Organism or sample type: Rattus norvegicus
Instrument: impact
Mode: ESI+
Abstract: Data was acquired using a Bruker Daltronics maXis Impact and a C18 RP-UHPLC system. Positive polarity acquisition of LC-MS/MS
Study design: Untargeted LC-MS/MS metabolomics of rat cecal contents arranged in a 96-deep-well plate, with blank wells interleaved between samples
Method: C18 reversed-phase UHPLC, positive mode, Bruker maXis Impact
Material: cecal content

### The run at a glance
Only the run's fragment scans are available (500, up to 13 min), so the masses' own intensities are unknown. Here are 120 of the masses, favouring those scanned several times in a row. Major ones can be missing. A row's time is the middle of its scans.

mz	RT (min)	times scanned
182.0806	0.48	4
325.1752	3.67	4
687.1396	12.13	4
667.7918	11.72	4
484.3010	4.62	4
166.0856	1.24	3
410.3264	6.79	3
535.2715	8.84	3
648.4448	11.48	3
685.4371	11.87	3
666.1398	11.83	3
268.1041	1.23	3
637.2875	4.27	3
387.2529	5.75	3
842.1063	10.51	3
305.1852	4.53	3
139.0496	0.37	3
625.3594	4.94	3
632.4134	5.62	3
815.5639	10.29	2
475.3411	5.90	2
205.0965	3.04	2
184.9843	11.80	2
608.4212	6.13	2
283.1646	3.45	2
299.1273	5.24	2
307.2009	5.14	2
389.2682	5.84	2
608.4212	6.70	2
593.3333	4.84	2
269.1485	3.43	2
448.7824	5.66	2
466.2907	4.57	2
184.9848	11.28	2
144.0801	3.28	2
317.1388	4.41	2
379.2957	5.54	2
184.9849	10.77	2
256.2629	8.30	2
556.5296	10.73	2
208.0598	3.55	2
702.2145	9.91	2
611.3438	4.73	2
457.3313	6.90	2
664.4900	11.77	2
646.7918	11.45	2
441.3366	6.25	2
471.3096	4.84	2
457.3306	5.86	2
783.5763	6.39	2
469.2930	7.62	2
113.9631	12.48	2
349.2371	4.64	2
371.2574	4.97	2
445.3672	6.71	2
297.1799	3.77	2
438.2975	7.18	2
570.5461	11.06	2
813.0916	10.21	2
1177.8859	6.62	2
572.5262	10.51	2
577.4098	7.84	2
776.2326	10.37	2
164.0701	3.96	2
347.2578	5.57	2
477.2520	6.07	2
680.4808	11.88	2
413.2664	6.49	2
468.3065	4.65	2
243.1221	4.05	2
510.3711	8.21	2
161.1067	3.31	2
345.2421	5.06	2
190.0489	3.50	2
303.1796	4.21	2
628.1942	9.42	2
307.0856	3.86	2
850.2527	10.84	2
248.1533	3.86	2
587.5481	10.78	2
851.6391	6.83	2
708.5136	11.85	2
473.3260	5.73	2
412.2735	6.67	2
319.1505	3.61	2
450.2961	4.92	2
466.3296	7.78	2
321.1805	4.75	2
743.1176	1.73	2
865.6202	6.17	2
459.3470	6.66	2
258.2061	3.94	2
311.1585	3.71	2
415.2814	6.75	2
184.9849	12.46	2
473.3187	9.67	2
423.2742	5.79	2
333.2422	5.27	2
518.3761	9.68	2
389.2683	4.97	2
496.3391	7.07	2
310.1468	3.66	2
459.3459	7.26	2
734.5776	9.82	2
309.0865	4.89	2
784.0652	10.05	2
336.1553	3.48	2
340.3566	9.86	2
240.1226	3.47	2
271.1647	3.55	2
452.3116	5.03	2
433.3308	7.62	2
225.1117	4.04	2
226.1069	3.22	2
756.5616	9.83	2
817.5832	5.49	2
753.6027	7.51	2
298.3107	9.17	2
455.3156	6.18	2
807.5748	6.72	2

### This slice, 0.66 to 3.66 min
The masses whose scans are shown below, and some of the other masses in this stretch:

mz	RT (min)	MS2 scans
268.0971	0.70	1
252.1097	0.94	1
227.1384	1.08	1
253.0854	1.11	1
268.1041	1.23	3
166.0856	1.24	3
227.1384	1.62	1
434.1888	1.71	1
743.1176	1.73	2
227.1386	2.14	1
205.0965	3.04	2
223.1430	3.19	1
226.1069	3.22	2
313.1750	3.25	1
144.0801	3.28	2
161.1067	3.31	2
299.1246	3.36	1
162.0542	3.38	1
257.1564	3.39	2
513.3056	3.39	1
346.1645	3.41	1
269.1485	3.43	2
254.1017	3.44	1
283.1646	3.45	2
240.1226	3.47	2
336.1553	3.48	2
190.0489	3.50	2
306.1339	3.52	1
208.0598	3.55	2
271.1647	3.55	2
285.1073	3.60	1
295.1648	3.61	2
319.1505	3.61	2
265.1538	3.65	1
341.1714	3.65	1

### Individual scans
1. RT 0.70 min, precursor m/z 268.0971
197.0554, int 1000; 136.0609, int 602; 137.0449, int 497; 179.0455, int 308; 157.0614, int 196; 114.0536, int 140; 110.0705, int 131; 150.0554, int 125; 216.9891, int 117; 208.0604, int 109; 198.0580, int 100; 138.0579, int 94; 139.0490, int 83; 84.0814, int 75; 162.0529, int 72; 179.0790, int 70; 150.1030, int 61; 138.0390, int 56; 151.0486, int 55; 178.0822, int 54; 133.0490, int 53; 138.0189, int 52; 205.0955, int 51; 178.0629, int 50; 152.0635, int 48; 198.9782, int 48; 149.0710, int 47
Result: Tentative composition C16H14NO3+. This spectrum alone may not be enough to confirm it. Much of the strong signal is not assigned to this ion.

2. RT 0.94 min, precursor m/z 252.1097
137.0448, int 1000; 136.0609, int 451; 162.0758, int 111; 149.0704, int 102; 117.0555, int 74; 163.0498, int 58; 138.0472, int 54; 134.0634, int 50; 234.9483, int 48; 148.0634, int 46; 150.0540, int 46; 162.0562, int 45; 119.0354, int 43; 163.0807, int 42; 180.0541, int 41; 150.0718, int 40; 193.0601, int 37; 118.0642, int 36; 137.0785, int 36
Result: Tentative composition C10H14N5O3+. This scan alone may not settle the call.
Assigned peaks: 163.0498 C8H7N2O2+ (loss of C2H7N3O); 162.0758 C7H8N5+ (loss of C3H6O3); 150.0540 C8H8NO2+ (loss of C2H6N4O); 149.0704 C8H9N2O+ (loss of C2H5N3O2); 137.0448 C5H5N4O+ (loss of C5H9NO2); 136.0609 C5H6N5+ (loss of C5H8O3); 119.0354 C5H3N4+ (loss of C5H11NO3)
Possible structures for C10H13N5O3 [M+H]+ (probability): 13% cordycepin, Nc1ncnc2c1ncn2C1OC(CO)CC1O; 3% Deoxyadenosine, Nc1ncnc2c1ncn2C1CC(O)C(CO)O1; 84% something else

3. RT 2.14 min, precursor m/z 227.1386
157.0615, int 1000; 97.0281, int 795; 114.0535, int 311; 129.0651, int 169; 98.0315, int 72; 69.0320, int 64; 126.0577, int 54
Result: Ion C11H19N2O3+, likely [M+H]+ of C11H18N2O3; structure open. Class: Azolidines.
Assigned peaks: 129.0651 C5H9N2O2+ (loss of C6H10O); 114.0535 C5H8NO2+ (loss of C6H11NO); 97.0281 C5H5O2+ (loss of C6H14N2O)

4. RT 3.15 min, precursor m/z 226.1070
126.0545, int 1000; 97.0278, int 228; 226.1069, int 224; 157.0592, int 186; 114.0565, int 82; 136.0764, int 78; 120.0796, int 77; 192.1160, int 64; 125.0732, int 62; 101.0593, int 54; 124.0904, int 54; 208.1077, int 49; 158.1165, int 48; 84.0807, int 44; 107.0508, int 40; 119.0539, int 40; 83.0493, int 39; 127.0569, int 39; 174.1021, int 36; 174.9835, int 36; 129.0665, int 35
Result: Ion C11H16NO4+, likely [M+H]+ of C11H15NO4; structure open. This scan alone may not settle the call.
Assigned peaks: 226.1069 C11H16NO4+ (precursor); 126.0545 C6H8NO2+ (loss of C5H8O2); 120.0796 C8H10N+ (loss of C3H6O4); 101.0593 C5H9O2+ (loss of C6H7NO2); 97.0278 C5H5O2+ (loss of C6H11NO2); 84.0807 C5H10N+ (loss of C6H6O4)
Possible structures for C11H15NO4 [M+H]+ (probability): 20% 5-(3-hydroxy-2-methyl-4-oxo-1-pyridinyl)pentanoic acid, Cc1c(O)c(=O)ccn1CCCCC(=O)O; 80% something else

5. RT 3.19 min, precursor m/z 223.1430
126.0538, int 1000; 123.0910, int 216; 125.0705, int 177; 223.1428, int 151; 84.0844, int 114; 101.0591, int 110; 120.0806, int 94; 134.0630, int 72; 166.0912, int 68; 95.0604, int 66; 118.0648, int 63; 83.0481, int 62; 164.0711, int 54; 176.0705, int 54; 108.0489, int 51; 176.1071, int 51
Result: Tentative composition C12H19N2O2+. This spectrum alone may not be enough to confirm it.
Assigned peaks: 223.1428 C12H19N2O2+ (precursor); 176.1071 C11H14NO+ (loss of CH5NO); 126.0538 C6H8NO2+ (loss of C6H11N); 125.0705 C6H9N2O+ (loss of C6H10O); 123.0910 C7H11N2+ (loss of C5H8O2); 120.0806 C8H10N+ (loss of C4H9NO2); 118.0648 C8H8N+ (loss of C4H11NO2); 101.0591 C5H9O2+ (loss of C7H10N2); 95.0604 C5H7N2+ (loss of C7H12O2); 83.0481 C5H7O+ (loss of C7H12N2O)

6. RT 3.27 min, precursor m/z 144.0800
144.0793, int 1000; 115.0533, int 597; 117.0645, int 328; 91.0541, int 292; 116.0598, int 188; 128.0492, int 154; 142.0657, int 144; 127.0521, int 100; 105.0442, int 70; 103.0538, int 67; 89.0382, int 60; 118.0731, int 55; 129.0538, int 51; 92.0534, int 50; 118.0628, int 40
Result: Tentative composition C10H10N+. This scan alone may not settle the call.
Assigned peaks: 144.0793 C10H10N+ (precursor); 128.0492 C9H6N+ (loss of CH4); 115.0533 C9H7+ (loss of CH3N); 103.0538 C8H7+ (loss of C2H3N); 91.0541 C7H7+ (loss of C3H3N); 89.0382 C7H5+ (loss of C3H5N)

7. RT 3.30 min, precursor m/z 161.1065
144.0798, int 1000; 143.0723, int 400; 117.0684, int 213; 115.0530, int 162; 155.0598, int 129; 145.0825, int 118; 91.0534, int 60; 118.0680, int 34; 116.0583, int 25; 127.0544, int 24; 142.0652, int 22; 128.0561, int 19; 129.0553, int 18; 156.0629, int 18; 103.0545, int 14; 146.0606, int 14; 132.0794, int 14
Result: Likely Tryptamine, NCCc1c[nH]c2ccccc12 (C10H12N2, [M+H]+). Class: Indoles and derivatives.
Assigned peaks: 144.0798 C10H10N+ (loss of NH3); 143.0723 C10H9N+•; 117.0684 C9H9+ (loss of CH4N2); 115.0530 C9H7+ (loss of CH6N2); 91.0534 C7H7+ (loss of C3H6N2)
Possible structures for C10H12N2 [M+H]+ (probability): 83% Tryptamine, NCCc1c[nH]c2ccccc12; 17% something else

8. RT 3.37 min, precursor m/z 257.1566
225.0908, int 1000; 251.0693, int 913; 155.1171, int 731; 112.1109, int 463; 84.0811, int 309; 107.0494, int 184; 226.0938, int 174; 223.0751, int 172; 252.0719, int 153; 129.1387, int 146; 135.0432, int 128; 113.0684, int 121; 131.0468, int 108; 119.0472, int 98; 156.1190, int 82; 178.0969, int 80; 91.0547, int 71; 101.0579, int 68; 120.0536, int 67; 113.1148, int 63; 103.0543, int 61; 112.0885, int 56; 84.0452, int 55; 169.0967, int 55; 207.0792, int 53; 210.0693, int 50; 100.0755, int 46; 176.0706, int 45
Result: By mass alone: 129.1387 C7H17N2+. No confident formula. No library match.

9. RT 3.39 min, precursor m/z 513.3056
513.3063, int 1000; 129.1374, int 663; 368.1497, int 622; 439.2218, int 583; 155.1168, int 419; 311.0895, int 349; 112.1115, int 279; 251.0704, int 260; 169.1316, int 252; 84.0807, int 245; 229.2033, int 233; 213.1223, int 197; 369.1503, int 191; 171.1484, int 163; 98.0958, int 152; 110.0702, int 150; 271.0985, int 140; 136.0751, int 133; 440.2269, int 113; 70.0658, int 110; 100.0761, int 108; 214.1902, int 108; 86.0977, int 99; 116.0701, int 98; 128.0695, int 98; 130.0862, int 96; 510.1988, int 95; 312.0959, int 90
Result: By mass alone: 130.0862 C6H12NO2+, 129.1374 C7H17N2+, 116.0701 C5H10NO2+, 112.1115 C7H14N+, 110.0702 C5H8N3+, 100.0761 C5H10NO+, 98.0958 C6H12N+, 84.0807 C5H10N+, 70.0658 C4H8N+. Often a marker: 110.0702 (histidine immonium), 84.0807 (lysine or pipecolate immonium), 70.0658 (proline immonium); isomers are possible. No confident formula. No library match.

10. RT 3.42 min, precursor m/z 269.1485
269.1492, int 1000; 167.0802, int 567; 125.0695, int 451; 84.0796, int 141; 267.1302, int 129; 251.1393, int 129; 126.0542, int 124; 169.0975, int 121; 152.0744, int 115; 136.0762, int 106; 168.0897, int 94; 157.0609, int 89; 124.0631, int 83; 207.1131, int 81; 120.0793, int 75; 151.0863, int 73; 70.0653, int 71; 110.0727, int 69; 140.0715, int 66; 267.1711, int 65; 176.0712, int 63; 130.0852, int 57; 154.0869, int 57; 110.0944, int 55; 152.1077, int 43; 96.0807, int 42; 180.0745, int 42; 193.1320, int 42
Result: Tentative composition C13H21N2O4+.
Assigned peaks: 269.1492 C13H21N2O4+ (precursor); 251.1393 C13H19N2O3+ (loss of H2O); 207.1131 C11H15N2O2+ (loss of C2H6O2); 193.1320 C11H17N2O+ (loss of C2H4O3); 169.0975 C8H13N2O2+ (loss of C5H8O2); 167.0802 C8H11N2O2+ (loss of C5H10O2); 157.0609 C6H9N2O3+ (loss of C7H12O); 151.0863 C8H11N2O+ (loss of C5H10O3); 130.0852 C6H12NO2+ (loss of C7H9NO2); 126.0542 C6H8NO2+ (loss of C7H13NO2); 125.0695 C6H9N2O+ (loss of C7H12O3); 124.0631 C6H8N2O+•; 120.0793 C8H10N+ (loss of C5H11NO4); 96.0807 C6H10N+ (loss of C7H11NO4); 84.0796 C5H10N+ (loss of C8H11NO4); 70.0653 C4H8N+ (loss of C9H13NO4)
Possible structures for C13H20N2O4 [M+H]+ (probability): 11% Cc1ncc(CO)c(CNC(C(=O)O)C(C)C)c1O; 89% something else

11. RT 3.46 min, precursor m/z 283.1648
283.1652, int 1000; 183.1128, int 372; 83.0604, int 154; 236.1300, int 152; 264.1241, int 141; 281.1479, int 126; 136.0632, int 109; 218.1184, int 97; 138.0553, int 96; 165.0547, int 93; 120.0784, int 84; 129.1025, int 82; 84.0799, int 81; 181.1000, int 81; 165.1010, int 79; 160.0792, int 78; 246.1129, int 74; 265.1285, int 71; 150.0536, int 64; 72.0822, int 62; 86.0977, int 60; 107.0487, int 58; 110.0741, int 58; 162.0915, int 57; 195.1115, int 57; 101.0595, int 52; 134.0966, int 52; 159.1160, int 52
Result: By mass alone: 159.1160 C12H15+, 138.0553 C7H8NO2+, 134.0966 C9H12N+, 129.1025 C6H13N2O+, 84.0799 C5H10N+, 83.0604 C4H7N2+. Often a marker: 84.0799 (lysine or pipecolate immonium); isomers are possible. No confident formula. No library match.

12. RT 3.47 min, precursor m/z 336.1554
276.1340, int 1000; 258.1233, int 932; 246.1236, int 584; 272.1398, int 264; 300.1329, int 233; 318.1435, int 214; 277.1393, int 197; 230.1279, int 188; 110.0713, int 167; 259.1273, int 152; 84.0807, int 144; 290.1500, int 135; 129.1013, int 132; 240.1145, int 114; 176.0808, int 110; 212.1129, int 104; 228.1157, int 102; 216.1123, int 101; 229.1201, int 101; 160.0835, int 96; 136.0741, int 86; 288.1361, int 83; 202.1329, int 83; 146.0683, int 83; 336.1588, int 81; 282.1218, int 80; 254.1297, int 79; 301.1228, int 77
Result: Ion C16H22N3O5+, likely [M+H]+ of C16H21N3O5; structure open.
Assigned peaks: 318.1435 C16H20N3O4+ (loss of H2O); 300.1329 C16H18N3O3+ (loss of 2 H2O); 290.1500 C15H20N3O3+ (loss of CH2O2); 282.1218 C16H16N3O2+ (loss of 3 H2O); 276.1340 C14H18N3O3+ (loss of C2H4O2); 272.1398 C15H18N3O2+ (loss of CH2O2 + H2O); 258.1233 C14H16N3O2+ (loss of C2H6O3); 246.1236 C13H16N3O2+ (loss of C3H6O3); 230.1279 C13H16N3O+ (loss of C3H6O4); 216.1123 C12H14N3O+ (loss of C4H8O4); 202.1329 C12H16N3+ (loss of C4H6O5); 176.0808 C9H10N3O+ (loss of C7H12O4); 136.0741 C8H10NO+; 129.1013 C6H13N2O+; 110.0713 C5H8N3+; 84.0807 C5H10N+

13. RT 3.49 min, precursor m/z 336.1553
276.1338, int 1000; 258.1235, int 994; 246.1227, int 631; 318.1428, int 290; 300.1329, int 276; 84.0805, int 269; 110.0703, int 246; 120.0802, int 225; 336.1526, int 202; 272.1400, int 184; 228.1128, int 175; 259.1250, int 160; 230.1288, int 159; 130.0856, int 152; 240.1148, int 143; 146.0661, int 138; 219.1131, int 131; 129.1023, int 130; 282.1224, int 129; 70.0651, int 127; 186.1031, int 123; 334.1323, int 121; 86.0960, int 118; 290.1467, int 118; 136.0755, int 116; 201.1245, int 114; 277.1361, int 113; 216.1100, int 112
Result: Ion C16H22N3O5+, likely [M+H]+ of C16H21N3O5; structure open.
Assigned peaks: 336.1526 C16H22N3O5+ (precursor); 318.1428 C16H20N3O4+ (loss of H2O); 300.1329 C16H18N3O3+ (loss of 2 H2O); 282.1224 C16H16N3O2+ (loss of 3 H2O); 276.1338 C14H18N3O3+ (loss of C2H4O2); 258.1235 C14H16N3O2+ (loss of C2H6O3); 246.1227 C13H16N3O2+ (loss of C3H6O3); 230.1288 C13H16N3O+ (loss of C3H6O4); 228.1128 C13H14N3O+ (loss of C3H8O4); 219.1131 C12H15N2O2+ (loss of C4H7NO3); 201.1245 C12H15N3+•; 186.1031 C13H14O+•; 136.0755 C8H10NO+; 130.0856 C6H12NO2+; 129.1023 C6H13N2O+; 120.0802 C8H10N+; 110.0703 C5H8N3+; 86.0960 C5H12N+; 84.0805 C5H10N+; 70.0651 C4H8N+

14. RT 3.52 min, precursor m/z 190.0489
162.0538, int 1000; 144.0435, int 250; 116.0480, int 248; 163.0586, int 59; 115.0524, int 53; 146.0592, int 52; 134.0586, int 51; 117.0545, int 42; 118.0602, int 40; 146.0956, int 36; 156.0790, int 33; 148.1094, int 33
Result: Tentatively Kynurenic acid, O=C(O)c1cc(=O)c2ccccc2[nH]1 (C10H7NO3, [M+H]+). Class: Quinolines and derivatives.
Assigned peaks: 162.0538 C9H8NO2+ (loss of CO); 146.0592 C9H8NO+ (loss of CO2); 144.0435 C9H6NO+ (loss of CH2O2); 134.0586 C8H8NO+ (loss of C2O2); 116.0480 C8H6N+ (loss of C2H2O3)
Possible structures for C10H7NO3 [M+H]+ (probability): 65% Kynurenic acid, O=C(O)c1cc(=O)c2ccccc2[nH]1; 5% 8-hydroxy-2-quinolinecarboxylic acid, O=C(O)c1ccc2cccc(O)c2n1; 30% something else

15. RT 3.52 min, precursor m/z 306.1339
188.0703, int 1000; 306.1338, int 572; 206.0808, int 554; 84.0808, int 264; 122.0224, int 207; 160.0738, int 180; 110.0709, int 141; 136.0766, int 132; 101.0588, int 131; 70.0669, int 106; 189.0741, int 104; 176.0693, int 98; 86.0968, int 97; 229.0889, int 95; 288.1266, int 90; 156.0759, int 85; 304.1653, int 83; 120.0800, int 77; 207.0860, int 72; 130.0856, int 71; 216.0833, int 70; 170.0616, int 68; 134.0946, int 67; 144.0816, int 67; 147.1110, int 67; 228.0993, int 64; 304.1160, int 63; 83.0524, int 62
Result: Ion C16H20NO5+, likely [M+H]+ of C16H19NO5; structure open.
Assigned peaks: 306.1338 C16H20NO5+ (precursor); 206.0808 C11H12NO3+ (loss of C5H8O2); 188.0703 C11H10NO2+ (loss of C5H10O3); 176.0693 C10H10NO2+ (loss of C6H10O3); 130.0856 C6H12NO2+ (loss of C10H8O3); 122.0224 C6H4NO2+ (loss of C10H16O3); 120.0800 C8H10N+ (loss of C8H10O5); 101.0588 C5H9O2+; 86.0968 C5H12N+; 84.0808 C5H10N+

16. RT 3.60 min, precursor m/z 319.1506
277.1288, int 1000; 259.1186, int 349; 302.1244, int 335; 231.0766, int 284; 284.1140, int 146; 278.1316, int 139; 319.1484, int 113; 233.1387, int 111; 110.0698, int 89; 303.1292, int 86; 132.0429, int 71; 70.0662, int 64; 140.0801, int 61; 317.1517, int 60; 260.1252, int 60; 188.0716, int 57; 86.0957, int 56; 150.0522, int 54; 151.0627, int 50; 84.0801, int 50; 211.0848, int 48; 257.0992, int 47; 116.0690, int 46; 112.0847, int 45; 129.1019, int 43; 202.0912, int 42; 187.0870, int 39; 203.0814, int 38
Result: Tentative composition C13H23N2O7+. This spectrum alone may not be enough to confirm it.
Assigned peaks: 319.1484 C13H23N2O7+ (precursor); 277.1288 C12H21O7+ (loss of CH2N2); 257.0992 C12H17O6+ (loss of CH6N2O); 233.1387 C11H21O5+ (loss of C2H2N2O2); 231.0766 C12H11N2O3+; 132.0429 C8H6NO+; 129.1019 C6H13N2O+ (loss of C7H10O6); 86.0957 C5H12N+; 84.0801 C5H10N+

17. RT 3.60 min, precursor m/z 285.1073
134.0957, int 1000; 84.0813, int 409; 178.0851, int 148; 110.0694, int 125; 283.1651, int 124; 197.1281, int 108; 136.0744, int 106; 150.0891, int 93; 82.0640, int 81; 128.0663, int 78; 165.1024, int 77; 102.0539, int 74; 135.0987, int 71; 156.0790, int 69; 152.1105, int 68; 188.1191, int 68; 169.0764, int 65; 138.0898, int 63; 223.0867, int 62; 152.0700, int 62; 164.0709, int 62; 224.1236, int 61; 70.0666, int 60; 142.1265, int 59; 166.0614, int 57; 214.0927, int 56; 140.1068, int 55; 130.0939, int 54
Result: By mass alone: 140.1068 C8H14NO+, 102.0539 C4H8NO2+, 84.0813 C5H10N+, 82.0640 C5H8N+. Often a marker: 84.0813 (lysine or pipecolate immonium); isomers are possible. Tentative formulas, best first: C12H17N2O6+, score 0.46. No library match.

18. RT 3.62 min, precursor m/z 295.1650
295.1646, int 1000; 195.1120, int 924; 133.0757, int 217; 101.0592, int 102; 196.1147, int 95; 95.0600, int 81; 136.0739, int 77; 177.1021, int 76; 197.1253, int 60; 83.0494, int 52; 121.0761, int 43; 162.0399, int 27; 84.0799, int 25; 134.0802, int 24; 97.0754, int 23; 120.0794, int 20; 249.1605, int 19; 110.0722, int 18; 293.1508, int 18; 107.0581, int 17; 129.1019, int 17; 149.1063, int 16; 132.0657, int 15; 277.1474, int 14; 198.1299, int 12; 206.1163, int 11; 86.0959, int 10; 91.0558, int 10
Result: Tentative composition C15H23N2O4+.
Assigned peaks: 295.1646 C15H23N2O4+ (precursor); 195.1120 C10H15N2O2+ (loss of C5H8O2); 177.1021 C10H13N2O+ (loss of C5H10O3); 133.0757 C8H9N2+ (loss of C7H14O4); 121.0761 C7H9N2+ (loss of C8H14O4); 101.0592 C5H9O2+ (loss of C10H14N2O2); 95.0600 C5H7N2+; 83.0494 C5H7O+

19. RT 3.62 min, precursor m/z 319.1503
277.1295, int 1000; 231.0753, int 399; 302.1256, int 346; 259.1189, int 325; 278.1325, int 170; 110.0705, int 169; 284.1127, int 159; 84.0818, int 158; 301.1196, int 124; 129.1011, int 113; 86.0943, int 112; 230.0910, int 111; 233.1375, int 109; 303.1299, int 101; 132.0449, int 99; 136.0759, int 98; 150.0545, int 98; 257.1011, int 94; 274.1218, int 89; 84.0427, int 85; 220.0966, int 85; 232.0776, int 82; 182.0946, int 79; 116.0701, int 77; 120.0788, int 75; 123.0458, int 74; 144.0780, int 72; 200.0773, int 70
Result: Precursor loses H2O + NH3 to 284.1127. By mass alone: 136.0759 C8H10NO+, 116.0701 C5H10NO2+, 110.0705 C5H8N3+. Often a marker: 110.0705 (histidine immonium); isomers are possible. No confident formula. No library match.

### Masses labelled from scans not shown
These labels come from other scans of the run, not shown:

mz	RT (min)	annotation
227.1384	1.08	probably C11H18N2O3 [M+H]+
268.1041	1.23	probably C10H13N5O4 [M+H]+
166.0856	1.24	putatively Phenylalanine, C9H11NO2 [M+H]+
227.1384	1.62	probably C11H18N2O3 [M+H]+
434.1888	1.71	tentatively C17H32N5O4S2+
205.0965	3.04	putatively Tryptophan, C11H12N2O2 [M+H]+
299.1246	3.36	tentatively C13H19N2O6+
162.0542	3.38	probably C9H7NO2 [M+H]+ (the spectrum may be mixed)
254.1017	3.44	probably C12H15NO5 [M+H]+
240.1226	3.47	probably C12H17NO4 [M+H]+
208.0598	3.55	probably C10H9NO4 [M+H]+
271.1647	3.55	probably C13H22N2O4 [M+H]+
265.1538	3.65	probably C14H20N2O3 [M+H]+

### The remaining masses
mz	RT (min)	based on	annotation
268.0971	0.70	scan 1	tentatively C16H14NO3+ (the spectrum may be mixed)
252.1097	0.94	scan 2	tentatively C10H14N5O3+
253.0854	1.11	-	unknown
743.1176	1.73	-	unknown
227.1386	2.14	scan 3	probably C11H18N2O3 [M+H]+
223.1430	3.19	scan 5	tentatively C12H19N2O2+
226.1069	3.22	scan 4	probably C11H15NO4 [M+H]+
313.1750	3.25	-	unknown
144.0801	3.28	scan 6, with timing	probably [M+H-NH3]+ of the molecule that gives 161.1067 (likely Tryptamine)
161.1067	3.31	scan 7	likely Tryptamine, C10H12N2 [M+H]+
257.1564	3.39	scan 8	unknown
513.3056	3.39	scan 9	unknown
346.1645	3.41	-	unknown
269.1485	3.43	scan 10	tentatively C13H21N2O4+
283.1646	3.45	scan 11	unknown
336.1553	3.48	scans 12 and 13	probably C16H21N3O5 [M+H]+
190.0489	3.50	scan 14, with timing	tentatively Kynurenic acid, C10H7NO3 [M+H]+, though it may just be [M+H-H2O]+ of the molecule that gives 208.0598 (C10H9NO4)
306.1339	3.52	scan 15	probably C16H19NO5 [M+H]+
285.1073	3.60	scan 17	unknown
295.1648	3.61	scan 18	tentatively C15H23N2O4+
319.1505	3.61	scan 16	tentatively C13H23N2O7+
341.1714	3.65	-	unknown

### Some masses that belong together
- At 3.31 min, 2 masses probably come from one molecule, likely Tryptamine (C10H12N2): 161.1067 [M+H]+ and 144.0801 [M+H-NH3]+.